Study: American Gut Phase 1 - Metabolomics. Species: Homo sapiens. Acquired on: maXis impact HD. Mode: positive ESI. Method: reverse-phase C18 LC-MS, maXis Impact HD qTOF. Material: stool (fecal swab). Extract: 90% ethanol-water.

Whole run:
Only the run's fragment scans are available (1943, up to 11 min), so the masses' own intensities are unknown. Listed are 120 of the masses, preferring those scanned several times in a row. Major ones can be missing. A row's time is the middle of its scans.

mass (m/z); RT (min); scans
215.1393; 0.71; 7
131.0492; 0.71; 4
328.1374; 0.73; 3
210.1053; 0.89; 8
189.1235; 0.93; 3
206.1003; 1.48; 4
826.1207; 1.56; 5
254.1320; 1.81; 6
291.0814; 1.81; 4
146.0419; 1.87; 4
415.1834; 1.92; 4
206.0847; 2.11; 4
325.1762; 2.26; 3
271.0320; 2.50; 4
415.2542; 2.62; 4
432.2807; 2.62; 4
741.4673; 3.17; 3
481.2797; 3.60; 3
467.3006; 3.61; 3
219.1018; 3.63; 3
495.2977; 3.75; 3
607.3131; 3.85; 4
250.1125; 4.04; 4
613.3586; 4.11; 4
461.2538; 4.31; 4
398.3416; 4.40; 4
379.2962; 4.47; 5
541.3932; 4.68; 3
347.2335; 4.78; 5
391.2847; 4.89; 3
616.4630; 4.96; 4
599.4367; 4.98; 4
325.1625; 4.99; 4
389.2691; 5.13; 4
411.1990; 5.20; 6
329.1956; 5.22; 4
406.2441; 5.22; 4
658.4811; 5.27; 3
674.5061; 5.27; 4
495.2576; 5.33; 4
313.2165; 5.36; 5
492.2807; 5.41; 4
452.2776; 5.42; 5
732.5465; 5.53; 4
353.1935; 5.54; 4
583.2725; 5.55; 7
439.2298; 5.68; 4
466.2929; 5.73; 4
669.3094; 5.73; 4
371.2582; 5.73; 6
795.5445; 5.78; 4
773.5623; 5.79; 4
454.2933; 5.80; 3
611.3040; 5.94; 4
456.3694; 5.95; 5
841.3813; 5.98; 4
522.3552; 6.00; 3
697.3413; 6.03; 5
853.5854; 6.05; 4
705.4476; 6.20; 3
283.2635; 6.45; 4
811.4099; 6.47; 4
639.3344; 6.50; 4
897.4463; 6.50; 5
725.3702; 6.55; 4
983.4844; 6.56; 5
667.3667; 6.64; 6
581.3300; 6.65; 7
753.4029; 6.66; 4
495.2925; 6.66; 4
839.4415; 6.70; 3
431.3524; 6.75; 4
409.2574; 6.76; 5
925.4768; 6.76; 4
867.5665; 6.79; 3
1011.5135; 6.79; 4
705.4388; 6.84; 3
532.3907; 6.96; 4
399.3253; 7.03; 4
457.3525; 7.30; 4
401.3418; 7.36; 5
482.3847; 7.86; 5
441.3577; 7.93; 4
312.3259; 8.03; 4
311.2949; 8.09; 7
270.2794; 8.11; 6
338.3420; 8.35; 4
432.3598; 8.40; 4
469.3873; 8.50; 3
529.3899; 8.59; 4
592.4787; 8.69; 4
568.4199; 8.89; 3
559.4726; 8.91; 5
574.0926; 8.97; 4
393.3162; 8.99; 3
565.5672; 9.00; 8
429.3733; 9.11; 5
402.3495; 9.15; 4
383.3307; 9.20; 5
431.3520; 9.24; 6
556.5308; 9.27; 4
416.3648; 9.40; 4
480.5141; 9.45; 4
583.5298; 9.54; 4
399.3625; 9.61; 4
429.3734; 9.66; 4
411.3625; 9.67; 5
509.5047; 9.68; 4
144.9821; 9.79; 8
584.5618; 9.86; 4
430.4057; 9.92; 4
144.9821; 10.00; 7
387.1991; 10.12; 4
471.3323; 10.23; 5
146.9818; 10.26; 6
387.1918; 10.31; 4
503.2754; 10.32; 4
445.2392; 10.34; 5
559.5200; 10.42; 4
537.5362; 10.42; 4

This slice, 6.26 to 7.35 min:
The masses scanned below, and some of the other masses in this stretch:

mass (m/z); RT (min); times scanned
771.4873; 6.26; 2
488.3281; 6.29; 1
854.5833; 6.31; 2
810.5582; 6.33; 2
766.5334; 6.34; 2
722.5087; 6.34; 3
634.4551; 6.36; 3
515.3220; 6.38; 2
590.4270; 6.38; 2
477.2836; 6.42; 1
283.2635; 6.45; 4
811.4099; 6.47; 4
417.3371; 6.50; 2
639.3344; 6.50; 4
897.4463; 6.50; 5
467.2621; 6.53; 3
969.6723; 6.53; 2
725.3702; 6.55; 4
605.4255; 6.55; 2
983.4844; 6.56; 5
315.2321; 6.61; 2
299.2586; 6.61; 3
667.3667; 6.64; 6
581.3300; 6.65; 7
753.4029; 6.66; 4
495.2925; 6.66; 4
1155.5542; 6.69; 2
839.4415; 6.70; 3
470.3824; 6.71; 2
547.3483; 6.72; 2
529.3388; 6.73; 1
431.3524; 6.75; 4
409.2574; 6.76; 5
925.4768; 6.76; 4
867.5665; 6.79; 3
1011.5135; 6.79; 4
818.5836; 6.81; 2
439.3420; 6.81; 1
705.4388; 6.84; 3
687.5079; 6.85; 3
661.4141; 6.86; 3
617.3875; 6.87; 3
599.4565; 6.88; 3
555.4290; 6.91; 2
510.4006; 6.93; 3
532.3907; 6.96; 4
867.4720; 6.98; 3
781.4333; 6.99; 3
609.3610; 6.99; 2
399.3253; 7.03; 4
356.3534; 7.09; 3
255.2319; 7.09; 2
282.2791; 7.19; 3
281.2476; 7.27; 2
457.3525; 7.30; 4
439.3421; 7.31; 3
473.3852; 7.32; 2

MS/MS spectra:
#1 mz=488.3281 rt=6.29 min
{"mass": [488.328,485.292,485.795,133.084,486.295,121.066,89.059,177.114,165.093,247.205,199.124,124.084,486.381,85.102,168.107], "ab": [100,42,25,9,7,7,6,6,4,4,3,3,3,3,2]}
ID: Low-mass fragments fit 89.059 C4H9O2+, 85.102 C6H13+. Often a marker: 89.059 (polyethylene glycol unit); isomers are possible.

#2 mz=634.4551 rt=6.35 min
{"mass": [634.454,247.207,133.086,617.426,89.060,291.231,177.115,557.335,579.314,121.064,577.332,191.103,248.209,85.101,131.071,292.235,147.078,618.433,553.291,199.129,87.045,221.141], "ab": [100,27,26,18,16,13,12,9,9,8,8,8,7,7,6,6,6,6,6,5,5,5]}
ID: Composition C33H64NO10+; not identified further.
Peaks: 85.101: C6H13+; 89.060: C4H9O2+; 121.064: C8H9O+; 131.071: C6H11O3+; 177.115: C11H15NO+•; 221.141: C13H19NO2+•; 247.207: C17H27O+; 291.231: C19H31O2+; 617.426: C33H61O10+ (NH3 lost); 634.454: C33H64NO10+ (precursor)

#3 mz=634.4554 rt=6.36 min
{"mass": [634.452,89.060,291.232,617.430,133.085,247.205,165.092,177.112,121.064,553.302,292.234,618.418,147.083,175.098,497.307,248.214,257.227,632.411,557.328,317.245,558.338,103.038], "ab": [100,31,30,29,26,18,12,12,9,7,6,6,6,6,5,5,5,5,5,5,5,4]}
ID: Nonoxynol-9, CCCCCCCCCc1ccc(OCCOCCOCCOCCOCCOCCOCCOCCOCCO)cc1 or a close isomer (C33H60O10, [M+NH4]+).
Possible structures for C33H60O10 [M+NH4]+ (probability): Nonoxynol-9, CCCCCCCCCc1ccc(OCCOCCOCCOCCOCCOCCOCCOCCOCCO)cc1 0.42; CCCCCCC(C)(C)c1ccc(OCCOCCOCCOCCOCCOCCOCCOCCOCCO)cc1 0.08; CCC(C)CC(C)(CC)c1ccc(OCCOCCOCCOCCOCCOCCOCCOCCOCCO)cc1 0.04; none of these 0.46
Peaks: 89.060: C4H9O2+; 103.038: C4H7O3+; 121.064: C8H9O+; 177.112: C8H17O4+; 247.205: C17H27O+; 248.214: C17H28O+•; 257.227: C19H29+; 291.232: C19H31O2+; 618.418: C32H60NO10+ (CH4 lost); 634.452: C33H64NO10+ (precursor)

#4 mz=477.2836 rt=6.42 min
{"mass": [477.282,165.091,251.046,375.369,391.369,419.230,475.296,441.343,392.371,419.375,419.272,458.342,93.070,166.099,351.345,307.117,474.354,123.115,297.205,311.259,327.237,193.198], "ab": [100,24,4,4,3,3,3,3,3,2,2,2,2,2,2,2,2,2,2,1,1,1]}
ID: Low-mass fragments fit 165.091 C10H13O2+, 93.070 C7H9+.

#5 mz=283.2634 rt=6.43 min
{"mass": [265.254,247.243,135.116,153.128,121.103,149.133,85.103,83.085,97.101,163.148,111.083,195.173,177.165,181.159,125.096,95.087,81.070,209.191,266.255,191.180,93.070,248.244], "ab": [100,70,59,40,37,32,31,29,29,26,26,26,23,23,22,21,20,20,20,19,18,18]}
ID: Composition C18H35O2+; not identified further. Class: Fatty Acyls.
Peaks: 81.070: C6H9+; 83.085: C6H11+; 93.070: C7H9+; 97.101: C7H13+; 125.096: C8H13O+; 135.116: C10H15+; 149.133: C11H17+; 153.128: C10H17O+; 181.159: C12H21O+; 195.173: C13H23O+ (C5H12O lost); 209.191: C14H25O+ (C4H10O lost); 247.243: C18H31+ (2 H2O lost); 265.254: C18H33O+ (H2O lost)

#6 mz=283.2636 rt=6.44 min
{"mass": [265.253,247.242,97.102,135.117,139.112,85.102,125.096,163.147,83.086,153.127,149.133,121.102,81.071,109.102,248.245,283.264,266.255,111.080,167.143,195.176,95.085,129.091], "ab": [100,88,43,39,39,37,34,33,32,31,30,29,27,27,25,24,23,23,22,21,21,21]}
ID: Composition C18H35O2+; not identified further.
Peaks: 83.086: C6H11+; 85.102: C6H13+; 95.085: C7H11+; 97.102: C7H13+; 109.102: C8H13+; 111.080: C7H11O+; 125.096: C8H13O+; 129.091: C7H13O2+; 135.117: C10H15+; 139.112: C9H15O+; 149.133: C11H17+; 153.127: C10H17O+; 167.143: C11H19O+; 247.242: C18H31+ (2 H2O lost); 265.253: C18H33O+ (H2O lost); 283.264: C18H35O2+ (precursor)

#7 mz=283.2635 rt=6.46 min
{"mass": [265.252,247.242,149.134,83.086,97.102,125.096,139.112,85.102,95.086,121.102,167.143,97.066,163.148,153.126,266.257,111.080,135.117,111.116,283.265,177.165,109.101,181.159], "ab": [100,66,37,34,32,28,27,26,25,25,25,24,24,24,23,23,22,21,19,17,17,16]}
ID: Composition C18H35O2+; not identified further.
Peaks: 83.086: C6H11+; 85.102: C6H13+; 95.086: C7H11+; 97.102: C7H13+; 109.101: C8H13+; 111.080: C7H11O+; 111.116: C8H15+; 125.096: C8H13O+; 135.117: C10H15+; 139.112: C9H15O+; 153.126: C10H17O+; 167.143: C11H19O+; 181.159: C12H21O+; 247.242: C18H31+ (2 H2O lost); 265.252: C18H33O+ (H2O lost); 283.265: C18H35O2+ (precursor)

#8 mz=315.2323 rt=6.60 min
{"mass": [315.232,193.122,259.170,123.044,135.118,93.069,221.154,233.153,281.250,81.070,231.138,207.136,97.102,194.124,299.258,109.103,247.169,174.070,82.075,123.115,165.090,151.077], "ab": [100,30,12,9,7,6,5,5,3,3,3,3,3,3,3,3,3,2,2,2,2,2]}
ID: Ion C21H31O2+, likely [M+H]+ of C21H30O2; structure open.
Possible structures for C21H30O2 [M+H]+ (probability): Cannabidiol, C=C(C)C1CCC(C)=CC1c1c(O)cc(CCCCC)cc1O 0.17; delta9-Tetrahydrocannabinol, CCCCCc1cc(O)c2c(c1)OC(C)(C)C1CCC(C)=CC21 0.15; Abnormal cannabidiol, C=C(C)C1CCC(C)=CC1c1c(O)cc(O)cc1CCCCC 0.08; Isotetrahydrocannabinol, C=C(C)C1CCC2(C)CC1c1c(O)cc(CCCCC)cc1O2 0.06; CC=CC1CCC(C)=CC1c1c(O)cc(CCCCC)cc1O 0.04; none of these 0.50
Peaks: 81.070: C6H9+; 93.069: C7H9+; 97.102: C7H13+; 123.044: C7H7O2+; 165.090: C10H13O2+; 193.122: C12H17O2+; 221.154: C14H21O2+ (C7H10 lost); 231.138: C15H19O2+ (C6H12 lost); 233.153: C15H21O2+ (C6H10 lost); 247.169: C16H23O2+ (C5H8 lost); 259.170: C17H23O2+ (C4H8 lost); 315.232: C21H31O2+ (precursor)

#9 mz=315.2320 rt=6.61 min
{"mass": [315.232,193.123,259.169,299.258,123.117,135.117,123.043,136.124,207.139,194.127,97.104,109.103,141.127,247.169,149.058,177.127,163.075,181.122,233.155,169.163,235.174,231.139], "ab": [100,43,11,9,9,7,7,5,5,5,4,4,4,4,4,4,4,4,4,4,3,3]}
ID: Ion formula probably C21H31O2+. The call may need more than this one scan.

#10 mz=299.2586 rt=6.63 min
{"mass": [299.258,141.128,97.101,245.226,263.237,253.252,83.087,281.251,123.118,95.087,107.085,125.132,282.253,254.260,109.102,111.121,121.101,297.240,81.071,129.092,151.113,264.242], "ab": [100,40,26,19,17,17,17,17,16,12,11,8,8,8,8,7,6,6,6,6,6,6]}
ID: Composition C18H35O3+; not identified further.
Peaks: 97.101: C7H13+; 107.085: C8H11+; 109.102: C8H13+; 121.101: C9H13+; 125.132: C9H17+; 129.092: C7H13O2+; 141.128: C9H17O+; 245.226: C18H29+ (3 H2O lost); 253.252: C17H33O+ (CH2O2 lost); 263.237: C18H31O+ (2 H2O lost); 299.258: C18H35O3+ (precursor)

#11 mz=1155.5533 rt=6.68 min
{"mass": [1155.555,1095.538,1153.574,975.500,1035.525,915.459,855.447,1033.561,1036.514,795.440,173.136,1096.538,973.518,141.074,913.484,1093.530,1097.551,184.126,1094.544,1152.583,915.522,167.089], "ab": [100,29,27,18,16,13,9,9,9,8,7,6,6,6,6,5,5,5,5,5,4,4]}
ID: Ion formula probably C55H88NaO24+.
Peaks: 795.440: C38H67O17+; 855.447: C45H68NaO14+; 913.484: C39H77O23+; 1033.561: C51H85O21+; 1036.514: C51H81NaO20+•; 1155.555: C55H88NaO24+ (precursor)

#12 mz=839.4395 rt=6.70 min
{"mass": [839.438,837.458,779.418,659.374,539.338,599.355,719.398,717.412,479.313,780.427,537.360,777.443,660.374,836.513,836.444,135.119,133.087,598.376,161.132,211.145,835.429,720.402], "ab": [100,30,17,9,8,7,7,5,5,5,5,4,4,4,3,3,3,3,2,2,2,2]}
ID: Ion formula probably C41H68NaO16+. This scan alone may not settle the call.
Peaks: 161.132: C12H17+; 479.313: C29H44NaO4+; 537.360: C27H53O10+; 599.355: C33H52NaO8+; 659.374: C35H56NaO10+; 660.374: C33H56O13+•; 779.418: C39H64NaO14+ (C2H4O2 lost); 839.438: C41H68NaO16+ (precursor)

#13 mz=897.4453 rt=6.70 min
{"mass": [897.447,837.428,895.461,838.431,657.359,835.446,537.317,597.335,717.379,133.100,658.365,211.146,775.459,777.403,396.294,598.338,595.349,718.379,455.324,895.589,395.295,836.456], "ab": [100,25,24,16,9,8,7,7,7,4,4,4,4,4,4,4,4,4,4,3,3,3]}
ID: Mass differences fit C6H12O6 to 717.379.

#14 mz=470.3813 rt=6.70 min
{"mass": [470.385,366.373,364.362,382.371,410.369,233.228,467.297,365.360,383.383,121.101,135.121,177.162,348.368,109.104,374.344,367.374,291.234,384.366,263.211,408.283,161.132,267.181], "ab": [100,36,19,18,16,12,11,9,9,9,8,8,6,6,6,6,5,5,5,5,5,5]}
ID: Low-mass fragments fit 161.132 C12H17+, 121.101 C9H13+.

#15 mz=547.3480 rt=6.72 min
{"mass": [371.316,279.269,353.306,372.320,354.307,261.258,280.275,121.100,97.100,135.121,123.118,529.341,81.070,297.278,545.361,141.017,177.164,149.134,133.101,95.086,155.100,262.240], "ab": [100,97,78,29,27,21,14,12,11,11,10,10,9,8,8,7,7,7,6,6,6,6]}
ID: Ion C28H51O10+, likely [M+H]+ of C28H50O10; structure open.
Peaks: 81.070: C6H9+; 97.100: C7H13+; 121.100: C9H13+; 141.017: C6H5O4+; 177.164: C13H21+; 261.258: C19H33+; 279.269: C19H35O+; 297.278: C19H37O2+; 353.306: C22H41O3+; 371.316: C22H43O4+

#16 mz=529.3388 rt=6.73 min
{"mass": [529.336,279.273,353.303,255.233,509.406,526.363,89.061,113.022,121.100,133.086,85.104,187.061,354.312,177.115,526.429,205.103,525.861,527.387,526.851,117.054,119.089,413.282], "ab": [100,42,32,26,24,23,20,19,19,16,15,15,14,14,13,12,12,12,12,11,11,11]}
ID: Ion formula probably C28H49O9+. This ion alone may not settle the call.

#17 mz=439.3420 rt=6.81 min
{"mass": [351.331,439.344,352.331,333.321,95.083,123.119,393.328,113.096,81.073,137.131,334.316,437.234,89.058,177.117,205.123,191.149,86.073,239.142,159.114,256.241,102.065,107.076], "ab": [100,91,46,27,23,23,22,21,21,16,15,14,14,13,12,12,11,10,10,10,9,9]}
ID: Low-mass fragments fit 113.096 C7H13O+, 102.065 C3H8N3O+.

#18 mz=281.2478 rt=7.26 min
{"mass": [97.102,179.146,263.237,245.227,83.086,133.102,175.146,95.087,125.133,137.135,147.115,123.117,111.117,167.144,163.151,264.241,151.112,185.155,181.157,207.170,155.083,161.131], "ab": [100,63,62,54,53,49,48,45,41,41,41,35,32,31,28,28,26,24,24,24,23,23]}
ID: Mass differences fit H2O to 263.237, 2 H2O to 245.227. Low-mass fragments fit 151.112 C10H15O+, 125.133 C9H17+, 123.117 C9H15+, 111.117 C8H15+, 97.102 C7H13+, 83.086 C6H11+.

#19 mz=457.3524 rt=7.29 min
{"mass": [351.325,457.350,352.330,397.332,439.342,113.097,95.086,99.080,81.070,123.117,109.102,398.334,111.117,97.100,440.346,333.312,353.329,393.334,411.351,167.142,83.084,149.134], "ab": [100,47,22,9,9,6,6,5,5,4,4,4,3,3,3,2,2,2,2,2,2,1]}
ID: Ion C26H49O6+, likely [M+H]+ of C26H48O6; structure open.
Peaks: 81.070: C6H9+; 95.086: C7H11+; 99.080: C6H11O+; 109.102: C8H13+; 123.117: C9H15+; 351.325: C23H43O2+; 397.332: C24H45O4+ (C2H4O2 lost); 439.342: C26H47O5+ (H2O lost); 457.350: C26H49O6+ (precursor)

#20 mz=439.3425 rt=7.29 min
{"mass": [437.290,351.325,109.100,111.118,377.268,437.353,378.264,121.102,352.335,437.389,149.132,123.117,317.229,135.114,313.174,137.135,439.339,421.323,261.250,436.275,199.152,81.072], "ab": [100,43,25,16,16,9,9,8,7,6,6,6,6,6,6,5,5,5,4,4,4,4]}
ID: Appears at about the same time as scan 19, and together they fit one molecule, C26H48O6, as [M+H]+ there and [M+H-H2O]+ here. Going by this scan only: Low-mass fragments fit 149.132 C11H17+, 123.117 C9H15+.

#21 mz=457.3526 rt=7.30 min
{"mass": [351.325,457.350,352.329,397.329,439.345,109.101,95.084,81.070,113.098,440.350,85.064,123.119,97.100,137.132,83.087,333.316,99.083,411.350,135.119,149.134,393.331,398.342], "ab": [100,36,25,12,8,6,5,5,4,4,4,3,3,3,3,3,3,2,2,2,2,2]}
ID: Ion C26H49O6+, likely [M+H]+ of C26H48O6; structure open.
Peaks: 81.070: C6H9+; 95.084: C7H11+; 109.101: C8H13+; 351.325: C23H43O2+; 397.329: C24H45O4+ (C2H4O2 lost); 457.350: C26H49O6+ (precursor)

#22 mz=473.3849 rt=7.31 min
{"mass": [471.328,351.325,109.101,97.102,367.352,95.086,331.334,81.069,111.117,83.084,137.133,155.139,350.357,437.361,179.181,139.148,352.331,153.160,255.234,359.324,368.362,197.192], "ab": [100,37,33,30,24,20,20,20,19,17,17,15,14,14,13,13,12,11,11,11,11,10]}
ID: Low-mass fragments fit 139.148 C10H19+, 137.133 C10H17+, 111.117 C8H15+, 109.101 C8H13+, 97.102 C7H13+, 95.086 C7H11+, 81.069 C6H9+.

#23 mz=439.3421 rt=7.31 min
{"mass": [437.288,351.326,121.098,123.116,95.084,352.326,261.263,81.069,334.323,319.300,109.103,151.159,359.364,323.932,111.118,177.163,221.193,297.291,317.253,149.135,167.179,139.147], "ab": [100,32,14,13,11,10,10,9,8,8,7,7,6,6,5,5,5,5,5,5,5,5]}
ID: Appears at about the same time as scan 19, and together they fit one molecule, C26H48O6, as [M+H]+ there and [M+H-H2O]+ here. So this ion is probably C26H47O5+.

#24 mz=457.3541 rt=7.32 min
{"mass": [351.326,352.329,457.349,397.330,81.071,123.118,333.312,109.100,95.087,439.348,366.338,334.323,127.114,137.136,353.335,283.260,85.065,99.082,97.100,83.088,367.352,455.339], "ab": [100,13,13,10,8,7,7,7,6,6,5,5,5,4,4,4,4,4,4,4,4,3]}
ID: Ion C26H49O6+, likely [M+H]+ of C26H48O6; structure open.
Peaks: 85.065: C5H9O+; 109.100: C8H13+; 351.326: C23H43O2+; 397.330: C24H45O4+ (C2H4O2 lost); 457.349: C26H49O6+ (precursor)

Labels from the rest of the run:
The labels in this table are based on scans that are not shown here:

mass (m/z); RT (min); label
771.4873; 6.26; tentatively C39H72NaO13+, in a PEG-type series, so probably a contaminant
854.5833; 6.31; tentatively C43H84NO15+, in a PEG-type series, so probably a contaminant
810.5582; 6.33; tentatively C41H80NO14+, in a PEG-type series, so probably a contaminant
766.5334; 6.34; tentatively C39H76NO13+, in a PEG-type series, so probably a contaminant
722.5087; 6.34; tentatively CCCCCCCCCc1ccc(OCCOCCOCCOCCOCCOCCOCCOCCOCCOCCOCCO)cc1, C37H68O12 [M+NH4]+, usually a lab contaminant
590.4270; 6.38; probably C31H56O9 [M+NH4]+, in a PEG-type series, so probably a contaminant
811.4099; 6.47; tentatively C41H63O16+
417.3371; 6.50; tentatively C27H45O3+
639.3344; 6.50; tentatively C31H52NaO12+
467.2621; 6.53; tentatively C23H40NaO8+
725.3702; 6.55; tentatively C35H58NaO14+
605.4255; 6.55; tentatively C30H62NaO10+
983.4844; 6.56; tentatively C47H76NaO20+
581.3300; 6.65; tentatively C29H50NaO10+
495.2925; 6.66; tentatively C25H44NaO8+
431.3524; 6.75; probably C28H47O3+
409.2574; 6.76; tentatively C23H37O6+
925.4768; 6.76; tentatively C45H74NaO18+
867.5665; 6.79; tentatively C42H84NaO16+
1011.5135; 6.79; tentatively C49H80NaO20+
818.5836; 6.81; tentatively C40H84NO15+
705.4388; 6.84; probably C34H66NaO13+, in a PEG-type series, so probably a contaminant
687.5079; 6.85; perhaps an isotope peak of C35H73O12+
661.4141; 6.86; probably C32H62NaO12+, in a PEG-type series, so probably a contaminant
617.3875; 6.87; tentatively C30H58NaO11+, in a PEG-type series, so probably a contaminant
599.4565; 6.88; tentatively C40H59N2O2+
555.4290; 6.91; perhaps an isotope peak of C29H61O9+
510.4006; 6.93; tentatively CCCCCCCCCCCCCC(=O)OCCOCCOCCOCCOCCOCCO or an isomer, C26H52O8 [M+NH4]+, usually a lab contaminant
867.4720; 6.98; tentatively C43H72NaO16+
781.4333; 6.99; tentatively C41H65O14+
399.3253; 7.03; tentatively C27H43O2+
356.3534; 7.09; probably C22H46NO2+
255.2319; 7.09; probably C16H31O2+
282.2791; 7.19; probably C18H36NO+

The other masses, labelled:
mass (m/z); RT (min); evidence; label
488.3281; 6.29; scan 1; no label
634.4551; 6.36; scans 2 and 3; Nonoxynol-9 or an isomer, C33H60O10 [M+NH4]+, usually a lab contaminant
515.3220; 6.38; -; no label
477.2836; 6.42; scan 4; no label
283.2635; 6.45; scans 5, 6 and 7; C18H35O2+
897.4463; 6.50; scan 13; no label
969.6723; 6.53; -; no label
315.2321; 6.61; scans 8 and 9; probably C21H30O2 [M+H]+
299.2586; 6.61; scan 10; C18H35O3+
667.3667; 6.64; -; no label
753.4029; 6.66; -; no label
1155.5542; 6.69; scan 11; tentatively C55H88NaO24+
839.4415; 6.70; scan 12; tentatively C41H68NaO16+
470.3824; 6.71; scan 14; no label
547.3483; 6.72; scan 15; probably C28H50O10 [M+H]+
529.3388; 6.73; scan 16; tentatively C28H49O9+
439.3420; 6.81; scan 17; no label
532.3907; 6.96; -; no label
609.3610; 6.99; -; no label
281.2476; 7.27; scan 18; no label
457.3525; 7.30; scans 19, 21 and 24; probably C26H48O6 [M+H]+
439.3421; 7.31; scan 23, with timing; probably [M+H-H2O]+ of the molecule that gives 457.3525 (C26H48O6)
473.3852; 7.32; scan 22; no label

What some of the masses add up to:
- At 7.30 min, 2 masses probably come from one molecule, C26H48O6: 457.3525 [M+H]+ and 439.3421 [M+H-H2O]+.